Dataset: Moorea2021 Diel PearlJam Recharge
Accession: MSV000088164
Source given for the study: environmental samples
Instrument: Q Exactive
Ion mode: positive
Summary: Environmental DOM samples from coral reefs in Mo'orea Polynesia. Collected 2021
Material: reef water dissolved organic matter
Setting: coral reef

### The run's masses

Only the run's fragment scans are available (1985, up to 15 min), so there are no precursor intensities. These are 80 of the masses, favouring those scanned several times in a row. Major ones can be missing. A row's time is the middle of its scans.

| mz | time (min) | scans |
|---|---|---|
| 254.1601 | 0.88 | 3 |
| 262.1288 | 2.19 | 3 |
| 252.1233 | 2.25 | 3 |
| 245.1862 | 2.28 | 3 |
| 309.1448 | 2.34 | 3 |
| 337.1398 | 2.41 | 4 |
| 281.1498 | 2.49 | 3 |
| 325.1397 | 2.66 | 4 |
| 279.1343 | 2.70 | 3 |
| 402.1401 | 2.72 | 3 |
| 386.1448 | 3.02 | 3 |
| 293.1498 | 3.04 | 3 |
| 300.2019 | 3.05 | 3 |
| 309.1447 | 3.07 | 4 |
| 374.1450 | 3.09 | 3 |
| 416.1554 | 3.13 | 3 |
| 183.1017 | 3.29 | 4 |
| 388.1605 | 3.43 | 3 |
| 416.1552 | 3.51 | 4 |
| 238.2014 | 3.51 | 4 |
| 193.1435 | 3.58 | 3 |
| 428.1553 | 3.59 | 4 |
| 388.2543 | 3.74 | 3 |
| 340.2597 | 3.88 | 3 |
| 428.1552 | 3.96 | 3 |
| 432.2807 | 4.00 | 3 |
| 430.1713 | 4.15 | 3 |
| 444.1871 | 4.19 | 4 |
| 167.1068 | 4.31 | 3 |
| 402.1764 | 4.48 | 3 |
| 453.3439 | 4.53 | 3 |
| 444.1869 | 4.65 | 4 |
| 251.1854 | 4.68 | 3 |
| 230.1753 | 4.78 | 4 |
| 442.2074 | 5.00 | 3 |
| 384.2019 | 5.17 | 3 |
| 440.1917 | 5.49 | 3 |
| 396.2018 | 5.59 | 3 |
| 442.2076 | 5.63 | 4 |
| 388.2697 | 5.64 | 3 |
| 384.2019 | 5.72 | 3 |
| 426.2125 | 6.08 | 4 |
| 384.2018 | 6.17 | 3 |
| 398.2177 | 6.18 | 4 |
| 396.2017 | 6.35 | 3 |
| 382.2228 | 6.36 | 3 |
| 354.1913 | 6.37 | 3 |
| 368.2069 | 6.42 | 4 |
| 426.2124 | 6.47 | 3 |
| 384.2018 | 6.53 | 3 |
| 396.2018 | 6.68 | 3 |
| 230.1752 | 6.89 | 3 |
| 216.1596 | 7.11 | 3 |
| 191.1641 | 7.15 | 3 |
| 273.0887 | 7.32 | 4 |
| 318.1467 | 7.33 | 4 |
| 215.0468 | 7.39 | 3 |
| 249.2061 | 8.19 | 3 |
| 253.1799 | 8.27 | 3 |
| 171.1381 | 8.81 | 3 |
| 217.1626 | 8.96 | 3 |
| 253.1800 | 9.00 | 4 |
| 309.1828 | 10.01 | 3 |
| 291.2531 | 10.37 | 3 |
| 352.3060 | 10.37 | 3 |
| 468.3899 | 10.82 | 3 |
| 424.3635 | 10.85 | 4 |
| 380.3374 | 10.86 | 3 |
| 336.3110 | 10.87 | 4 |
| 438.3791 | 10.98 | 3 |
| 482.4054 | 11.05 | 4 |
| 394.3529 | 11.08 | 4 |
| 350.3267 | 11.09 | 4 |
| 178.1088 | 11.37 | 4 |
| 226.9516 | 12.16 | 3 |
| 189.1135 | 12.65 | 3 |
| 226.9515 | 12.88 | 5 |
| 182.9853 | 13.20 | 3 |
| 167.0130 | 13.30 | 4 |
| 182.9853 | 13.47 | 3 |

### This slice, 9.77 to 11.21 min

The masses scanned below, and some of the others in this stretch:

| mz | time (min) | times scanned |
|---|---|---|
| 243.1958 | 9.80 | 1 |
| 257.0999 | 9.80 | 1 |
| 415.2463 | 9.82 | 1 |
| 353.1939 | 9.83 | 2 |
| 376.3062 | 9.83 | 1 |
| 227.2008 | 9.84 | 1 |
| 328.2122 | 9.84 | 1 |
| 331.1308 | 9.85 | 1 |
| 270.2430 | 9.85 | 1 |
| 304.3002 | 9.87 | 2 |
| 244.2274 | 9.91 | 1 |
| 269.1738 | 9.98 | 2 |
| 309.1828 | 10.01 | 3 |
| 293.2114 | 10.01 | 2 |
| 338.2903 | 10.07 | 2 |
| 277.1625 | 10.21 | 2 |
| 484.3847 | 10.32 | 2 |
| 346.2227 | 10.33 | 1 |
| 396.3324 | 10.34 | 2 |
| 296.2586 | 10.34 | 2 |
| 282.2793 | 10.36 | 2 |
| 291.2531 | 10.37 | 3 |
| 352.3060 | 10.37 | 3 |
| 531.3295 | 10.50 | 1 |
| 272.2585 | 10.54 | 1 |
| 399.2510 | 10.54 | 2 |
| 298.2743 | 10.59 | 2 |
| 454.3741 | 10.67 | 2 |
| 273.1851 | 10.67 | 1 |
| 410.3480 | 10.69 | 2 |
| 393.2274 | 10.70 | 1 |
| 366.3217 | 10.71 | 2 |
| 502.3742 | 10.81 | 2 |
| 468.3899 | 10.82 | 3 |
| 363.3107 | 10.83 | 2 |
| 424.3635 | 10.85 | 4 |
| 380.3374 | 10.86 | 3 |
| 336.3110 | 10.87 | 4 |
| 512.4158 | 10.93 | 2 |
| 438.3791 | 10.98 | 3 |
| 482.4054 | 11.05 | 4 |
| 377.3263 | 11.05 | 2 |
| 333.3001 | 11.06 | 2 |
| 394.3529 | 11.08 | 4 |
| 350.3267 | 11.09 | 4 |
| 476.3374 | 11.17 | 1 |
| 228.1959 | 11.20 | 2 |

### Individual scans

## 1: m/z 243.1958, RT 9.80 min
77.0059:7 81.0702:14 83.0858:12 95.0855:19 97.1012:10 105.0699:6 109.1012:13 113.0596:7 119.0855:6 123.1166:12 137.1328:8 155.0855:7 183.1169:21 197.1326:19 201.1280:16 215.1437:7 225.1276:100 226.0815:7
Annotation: Best ion formula, uncertain: C14H27O3+. The call may need more than this one scan.

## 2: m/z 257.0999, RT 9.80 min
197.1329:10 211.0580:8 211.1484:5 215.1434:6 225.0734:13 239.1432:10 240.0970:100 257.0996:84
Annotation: C16H17OS+; most likely C16H16OS as [M+H]+. No structure assigned.
Chance of each structure for C16H16OS [M+H]+:
3-ethyl-8-methyl-6H-benzo[c]thiochromene 5-oxide, CCc1ccc2c(c1)S(=O)Cc1cc(C)ccc1-2: 0.04
2,9,9-trimethylthioxanthene 10-oxide, Cc1ccc2c(c1)C(C)(C)c1ccccc1S2=O: 0.03
CCc1ccc2c(c1)S(=O)c1cc(CC)ccc1-2 (in silico): 0.03
something else: 0.90
Peak formulas, by exact mass:
m/z 257.0996 C16H17OS+ (precursor)
m/z 240.0970 C16H16S+•
m/z 225.0734 C15H13S+
m/z 211.0580 C14H11S+
m/z 197.1329 C15H17+

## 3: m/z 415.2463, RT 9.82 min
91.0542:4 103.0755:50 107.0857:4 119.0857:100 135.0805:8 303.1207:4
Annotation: Low-mass fragments fit 135.0805 C9H11O+, 119.0857 C9H11+, 103.0755 C5H11O2+. Formula candidates: C18H40O8P+ 0.23. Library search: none.

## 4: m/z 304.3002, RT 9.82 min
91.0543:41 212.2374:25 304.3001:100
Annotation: [M]+ of C21H38N: Benzododecinium, CCCCCCCCCCCC[N+](C)(C)Cc1ccccc1, or an isomer much like it. Likely class: Benzene and substituted derivatives.
Peak formulas, by exact mass:
m/z 304.3001 C21H38N+ (precursor)
m/z 212.2374 C14H30N+
m/z 91.0543 C7H7+

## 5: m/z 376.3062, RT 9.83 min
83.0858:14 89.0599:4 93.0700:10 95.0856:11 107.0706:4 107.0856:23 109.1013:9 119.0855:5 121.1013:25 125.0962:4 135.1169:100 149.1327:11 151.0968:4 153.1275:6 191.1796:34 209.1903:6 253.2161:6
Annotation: C20H42NO5+; most likely C20H38O5 as [M+NH4]+. No structure assigned.
Peak formulas, by exact mass:
m/z 191.1796 C14H23+
m/z 153.1275 C10H17O+
m/z 151.0968 C6H15O4+
m/z 149.1327 C11H17+
m/z 135.1169 C10H15+
m/z 125.0962 C8H13O+
m/z 121.1013 C9H13+
m/z 119.0855 C9H11+
m/z 109.1013 C8H13+
m/z 107.0856 C8H11+
m/z 95.0856 C7H11+
m/z 93.0700 C7H9+
m/z 83.0858 C6H11+

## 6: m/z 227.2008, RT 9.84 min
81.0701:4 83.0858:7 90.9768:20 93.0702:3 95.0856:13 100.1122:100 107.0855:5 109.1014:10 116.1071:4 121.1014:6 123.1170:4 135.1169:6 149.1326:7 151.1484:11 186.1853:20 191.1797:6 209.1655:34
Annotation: C14H27O2+; most likely C14H26O2 as [M+H]+. No structure assigned. Some main peaks are unassigned, so the spectrum may be mixed.

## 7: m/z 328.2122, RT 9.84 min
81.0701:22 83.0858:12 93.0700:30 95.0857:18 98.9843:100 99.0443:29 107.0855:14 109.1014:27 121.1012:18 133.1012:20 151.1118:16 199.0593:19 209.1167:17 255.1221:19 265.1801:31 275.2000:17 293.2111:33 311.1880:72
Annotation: C17H30NO5+; most likely C17H26O5 as [M+NH4]+. No structure assigned.
Peak formulas, by exact mass:
m/z 265.1801 C16H25O3+
m/z 255.1221 C13H19O5+
m/z 209.1167 C12H17O3+
m/z 151.1118 C10H15O+
m/z 133.1012 C10H13+
m/z 121.1012 C9H13+
m/z 109.1014 C8H13+
m/z 107.0855 C8H11+
m/z 99.0443 C5H7O2+
m/z 95.0857 C7H11+
m/z 93.0700 C7H9+
m/z 83.0858 C6H11+
m/z 81.0701 C6H9+

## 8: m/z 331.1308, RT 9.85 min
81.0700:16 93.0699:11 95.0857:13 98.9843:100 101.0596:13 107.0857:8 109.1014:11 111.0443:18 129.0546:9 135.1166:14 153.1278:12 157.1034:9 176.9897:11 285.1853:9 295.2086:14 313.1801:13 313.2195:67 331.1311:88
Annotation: Best ion formula, uncertain: C17H24KO4+. Another ion of the same compound would help confirm this.
Peak formulas, by exact mass:
m/z 331.1311 C17H24KO4+ (precursor)
m/z 153.1278 C10H17O+
m/z 135.1166 C10H15+
m/z 129.0546 C6H9O3+
m/z 111.0443 C6H7O2+
m/z 109.1014 C8H13+
m/z 107.0857 C8H11+
m/z 101.0596 C5H9O2+
m/z 98.9843 C2H4KO2+
m/z 95.0857 C7H11+
m/z 93.0699 C7H9+
m/z 81.0700 C6H9+

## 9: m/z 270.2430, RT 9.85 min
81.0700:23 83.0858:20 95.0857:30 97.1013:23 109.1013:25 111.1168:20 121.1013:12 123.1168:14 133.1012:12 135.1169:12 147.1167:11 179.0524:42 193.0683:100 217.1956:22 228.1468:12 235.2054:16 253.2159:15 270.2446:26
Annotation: Composition C16H32NO2+; not identified further.
Peak formulas, by exact mass:
m/z 270.2446 C16H32NO2+ (precursor)
m/z 253.2159 C16H29O2+
m/z 235.2054 C16H27O+
m/z 217.1956 C16H25+
m/z 147.1167 C11H15+
m/z 135.1169 C10H15+
m/z 133.1012 C10H13+
m/z 123.1168 C9H15+
m/z 121.1013 C9H13+
m/z 111.1168 C8H15+
m/z 109.1013 C8H13+
m/z 97.1013 C7H13+
m/z 95.0857 C7H11+
m/z 83.0858 C6H11+
m/z 81.0700 C6H9+

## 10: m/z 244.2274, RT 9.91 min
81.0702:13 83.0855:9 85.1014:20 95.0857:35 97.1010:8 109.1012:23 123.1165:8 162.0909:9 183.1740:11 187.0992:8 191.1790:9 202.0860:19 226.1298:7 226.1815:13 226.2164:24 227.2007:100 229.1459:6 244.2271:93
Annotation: [M+H]+ of C14H29NO2; probably N-lauroylethanolamine, CCCCCCCCCCCC(=O)NCCO or a near isomer. Likely class: Organonitrogen compounds.
Peak formulas, by exact mass:
m/z 244.2271 C14H30NO2+ (precursor)
m/z 227.2007 C14H27O2+
m/z 226.2164 C14H28NO+
m/z 191.1790 C14H23+
m/z 183.1740 C12H23O+
m/z 123.1165 C9H15+
m/z 109.1012 C8H13+
m/z 97.1010 C7H13+
m/z 95.0857 C7H11+
m/z 85.1014 C6H13+
m/z 83.0855 C6H11+
m/z 81.0702 C6H9+

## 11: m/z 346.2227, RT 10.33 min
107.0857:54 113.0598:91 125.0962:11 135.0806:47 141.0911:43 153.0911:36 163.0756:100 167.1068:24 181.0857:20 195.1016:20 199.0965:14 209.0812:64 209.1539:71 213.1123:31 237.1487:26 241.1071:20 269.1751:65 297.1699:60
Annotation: C17H32NO6+; most likely C17H28O6 as [M+NH4]+. No structure assigned.
Peak formulas, by exact mass:
m/z 297.1699 C16H25O5+
m/z 269.1751 C15H25O4+
m/z 237.1487 C14H21O3+
m/z 213.1123 C11H17O4+
m/z 209.1539 C13H21O2+
m/z 199.0965 C10H15O4+
m/z 181.0857 C10H13O3+
m/z 167.1068 C10H15O2+
m/z 163.0756 C10H11O2+
m/z 153.0911 C9H13O2+
m/z 141.0911 C8H13O2+
m/z 135.0806 C9H11O+
m/z 125.0962 C8H13O+
m/z 113.0598 C6H9O2+
m/z 107.0857 C8H11+

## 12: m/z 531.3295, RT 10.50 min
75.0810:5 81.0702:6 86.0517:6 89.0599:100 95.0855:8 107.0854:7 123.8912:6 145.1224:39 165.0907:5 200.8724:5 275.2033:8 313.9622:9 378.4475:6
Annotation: Tentatively tris[2-(2-butoxyethoxy)ethyl] phosphate, CCCCOCCOCCOP(=O)(OCCOCCOCCCC)OCCOCCOCCCC (C24H51O10P, [M+H]+).
Chance of each structure for C24H51O10P [M+H]+:
tris[2-(2-butoxyethoxy)ethyl] phosphate, CCCCOCCOCCOP(=O)(OCCOCCOCCCC)OCCOCCOCCCC: 0.52
something else: 0.48
Peak formulas, by exact mass:
m/z 165.0907 C10H13O2+
m/z 145.1224 C8H17O2+
m/z 107.0854 C8H11+
m/z 95.0855 C7H11+
m/z 89.0599 C4H9O2+
m/z 81.0702 C6H9+
m/z 75.0810 C4H11O+

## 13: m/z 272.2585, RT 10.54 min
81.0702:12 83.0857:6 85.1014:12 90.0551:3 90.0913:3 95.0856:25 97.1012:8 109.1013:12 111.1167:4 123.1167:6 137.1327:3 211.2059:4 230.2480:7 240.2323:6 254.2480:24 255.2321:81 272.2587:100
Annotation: C16H33NO2, [M+H]+: Myristoyl Ethanolamide or an isomer (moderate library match). CCCCCCCCCCCCCC(=O)NCCO Lipid shorthand: NAE 14:0. Chain, branch and double-bond positions are not determined.
Peak formulas, by exact mass:
m/z 272.2587 C16H34NO2+ (precursor)
m/z 255.2321 C16H31O2+
m/z 254.2480 C16H32NO+
m/z 211.2059 C14H27O+
m/z 123.1167 C9H15+
m/z 111.1167 C8H15+
m/z 109.1013 C8H13+
m/z 97.1012 C7H13+
m/z 95.0856 C7H11+
m/z 85.1014 C6H13+
m/z 83.0857 C6H11+
m/z 81.0702 C6H9+

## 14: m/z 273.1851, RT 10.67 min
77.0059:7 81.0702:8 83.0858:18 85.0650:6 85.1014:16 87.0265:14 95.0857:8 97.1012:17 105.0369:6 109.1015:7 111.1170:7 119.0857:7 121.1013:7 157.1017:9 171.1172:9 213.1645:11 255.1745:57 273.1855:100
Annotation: Composition C18H25O2+; not identified further.
Peak formulas, by exact mass:
m/z 273.1855 C18H25O2+ (precursor)
m/z 255.1745 C18H23O+
m/z 213.1645 C16H21+
m/z 171.1172 C13H15+
m/z 157.1017 C12H13+
m/z 121.1013 C9H13+
m/z 119.0857 C9H11+
m/z 111.1170 C8H15+
m/z 109.1015 C8H13+
m/z 97.1012 C7H13+
m/z 95.0857 C7H11+
m/z 85.1014 C6H13+
m/z 85.0650 C5H9O+
m/z 83.0858 C6H11+
m/z 81.0702 C6H9+

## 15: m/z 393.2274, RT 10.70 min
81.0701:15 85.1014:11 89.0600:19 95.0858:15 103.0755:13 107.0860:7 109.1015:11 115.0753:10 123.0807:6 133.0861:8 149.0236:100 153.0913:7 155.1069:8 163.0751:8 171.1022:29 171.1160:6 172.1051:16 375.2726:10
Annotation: C22H33O6+; most likely C22H32O6 as [M+H]+. No structure assigned.
Peak formulas, by exact mass:
m/z 171.1022 C9H15O3+
m/z 163.0751 C10H11O2+
m/z 155.1069 C9H15O2+
m/z 153.0913 C9H13O2+
m/z 149.0236 C8H5O3+
m/z 123.0807 C8H11O+
m/z 115.0753 C6H11O2+
m/z 109.1015 C8H13+
m/z 107.0860 C8H11+
m/z 103.0755 C5H11O2+
m/z 95.0858 C7H11+
m/z 85.1014 C6H13+
m/z 81.0701 C6H9+

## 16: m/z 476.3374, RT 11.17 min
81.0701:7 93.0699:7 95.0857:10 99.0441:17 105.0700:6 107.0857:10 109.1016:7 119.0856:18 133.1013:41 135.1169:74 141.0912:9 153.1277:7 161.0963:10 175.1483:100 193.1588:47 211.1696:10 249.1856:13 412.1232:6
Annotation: Best ion formula, uncertain: C28H46NO5+.
Peak formulas, by exact mass:
m/z 249.1856 C16H25O2+
m/z 211.1696 C13H23O2+
m/z 193.1588 C13H21O+
m/z 175.1483 C13H19+
m/z 161.0963 C11H13O+
m/z 153.1277 C10H17O+
m/z 141.0912 C8H13O2+
m/z 135.1169 C10H15+
m/z 133.1013 C10H13+
m/z 119.0856 C9H11+
m/z 109.1016 C8H13+
m/z 107.0857 C8H11+
m/z 105.0700 C8H9+
m/z 99.0441 C5H7O2+
m/z 95.0857 C7H11+
m/z 93.0699 C7H9+
m/z 81.0701 C6H9+

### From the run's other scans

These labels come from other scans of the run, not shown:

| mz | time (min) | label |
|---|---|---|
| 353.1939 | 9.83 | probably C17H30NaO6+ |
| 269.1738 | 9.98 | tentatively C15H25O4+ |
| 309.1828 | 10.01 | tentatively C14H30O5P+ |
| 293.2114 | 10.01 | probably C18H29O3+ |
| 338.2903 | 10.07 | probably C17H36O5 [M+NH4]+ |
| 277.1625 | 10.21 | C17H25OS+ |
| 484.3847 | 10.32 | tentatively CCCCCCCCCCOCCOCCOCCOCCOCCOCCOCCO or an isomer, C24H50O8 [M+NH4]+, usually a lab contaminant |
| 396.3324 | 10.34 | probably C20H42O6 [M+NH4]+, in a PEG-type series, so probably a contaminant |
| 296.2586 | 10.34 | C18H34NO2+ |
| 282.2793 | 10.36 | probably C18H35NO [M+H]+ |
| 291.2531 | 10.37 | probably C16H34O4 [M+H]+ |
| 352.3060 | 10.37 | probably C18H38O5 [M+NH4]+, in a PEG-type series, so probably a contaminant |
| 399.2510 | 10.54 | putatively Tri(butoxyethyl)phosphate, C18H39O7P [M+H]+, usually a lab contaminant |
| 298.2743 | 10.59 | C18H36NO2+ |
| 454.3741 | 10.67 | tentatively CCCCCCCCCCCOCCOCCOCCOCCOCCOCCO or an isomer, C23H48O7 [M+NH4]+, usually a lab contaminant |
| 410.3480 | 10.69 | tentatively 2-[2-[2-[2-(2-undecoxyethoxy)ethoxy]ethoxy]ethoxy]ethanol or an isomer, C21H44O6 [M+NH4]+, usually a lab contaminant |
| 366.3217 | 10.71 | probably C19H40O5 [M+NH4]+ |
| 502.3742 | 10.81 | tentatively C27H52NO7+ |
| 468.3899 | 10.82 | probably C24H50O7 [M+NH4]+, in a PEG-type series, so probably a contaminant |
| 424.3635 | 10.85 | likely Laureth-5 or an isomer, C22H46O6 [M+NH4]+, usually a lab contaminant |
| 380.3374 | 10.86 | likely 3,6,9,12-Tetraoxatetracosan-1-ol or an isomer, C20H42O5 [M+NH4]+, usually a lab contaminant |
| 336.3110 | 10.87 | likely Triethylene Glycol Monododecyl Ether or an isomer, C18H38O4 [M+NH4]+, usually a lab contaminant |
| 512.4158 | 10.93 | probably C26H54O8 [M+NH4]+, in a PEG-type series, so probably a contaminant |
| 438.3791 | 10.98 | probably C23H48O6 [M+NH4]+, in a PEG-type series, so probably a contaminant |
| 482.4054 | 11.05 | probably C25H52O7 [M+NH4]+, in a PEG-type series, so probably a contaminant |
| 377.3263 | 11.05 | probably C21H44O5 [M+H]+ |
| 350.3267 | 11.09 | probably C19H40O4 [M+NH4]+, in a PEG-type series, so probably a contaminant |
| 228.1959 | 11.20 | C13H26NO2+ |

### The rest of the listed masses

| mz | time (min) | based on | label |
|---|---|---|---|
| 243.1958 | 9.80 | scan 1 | tentatively C14H27O3+ |
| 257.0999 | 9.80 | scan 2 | probably C16H16OS [M+H]+ |
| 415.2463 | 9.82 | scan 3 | not assigned |
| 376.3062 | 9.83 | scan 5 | probably C20H38O5 [M+NH4]+ |
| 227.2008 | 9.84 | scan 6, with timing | probably [M+H-NH3]+ of the molecule that gives 244.2274 (likely N-lauroylethanolamine or an isomer) |
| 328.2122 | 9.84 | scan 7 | probably C17H26O5 [M+NH4]+ |
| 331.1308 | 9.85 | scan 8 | tentatively C17H24KO4+ |
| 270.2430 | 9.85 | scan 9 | C16H32NO2+ |
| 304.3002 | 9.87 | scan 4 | Benzododecinium or an isomer, C21H38N [M]+, usually a lab contaminant |
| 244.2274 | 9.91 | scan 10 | likely N-lauroylethanolamine or an isomer, C14H29NO2 [M+H]+ |
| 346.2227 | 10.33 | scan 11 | probably C17H28O6 [M+NH4]+ |
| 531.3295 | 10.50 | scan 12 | tentatively tris[2-(2-butoxyethoxy)ethyl] phosphate, C24H51O10P [M+H]+, usually a lab contaminant |
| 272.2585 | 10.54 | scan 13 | tentatively Myristoyl Ethanolamide or an isomer, C16H33NO2 [M+H]+ |
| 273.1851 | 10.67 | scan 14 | C18H25O2+ |
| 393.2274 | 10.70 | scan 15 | probably C22H32O6 [M+H]+ |
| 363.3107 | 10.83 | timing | probably [M+H]+ of the molecule that gives 380.3374 (likely 3,6,9,12-Tetraoxatetracosan-1-ol or an isomer), usually a lab contaminant |
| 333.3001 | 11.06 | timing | probably [M+H]+ of the molecule that gives 350.3267 (C19H40O4), in a PEG-type series, so probably a contaminant |
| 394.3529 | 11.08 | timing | probably [M+NH4]+ of the molecule that gives 377.3263 (C21H44O5) |
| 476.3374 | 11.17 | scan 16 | tentatively C28H46NO5+ |

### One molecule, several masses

- At 9.91 min, 2 masses probably come from one molecule, likely N-lauroylethanolamine or an isomer (C14H29NO2): 244.2274 [M+H]+ and 227.2008 [M+H-NH3]+.
- At 10.86 min, 2 masses probably come from one molecule, likely 3,6,9,12-Tetraoxatetracosan-1-ol or an isomer (C20H42O5), usually a lab contaminant: 380.3374 [M+NH4]+ and 363.3107 [M+H]+.
- At 11.05 min, 2 masses probably come from one molecule, C21H44O5: 377.3263 [M+H]+ and 394.3529 [M+NH4]+.
- At 11.09 min, 2 masses probably come from one molecule, C19H40O4, in a PEG-type series, so probably a contaminant: 350.3267 [M+NH4]+ and 333.3001 [M+H]+.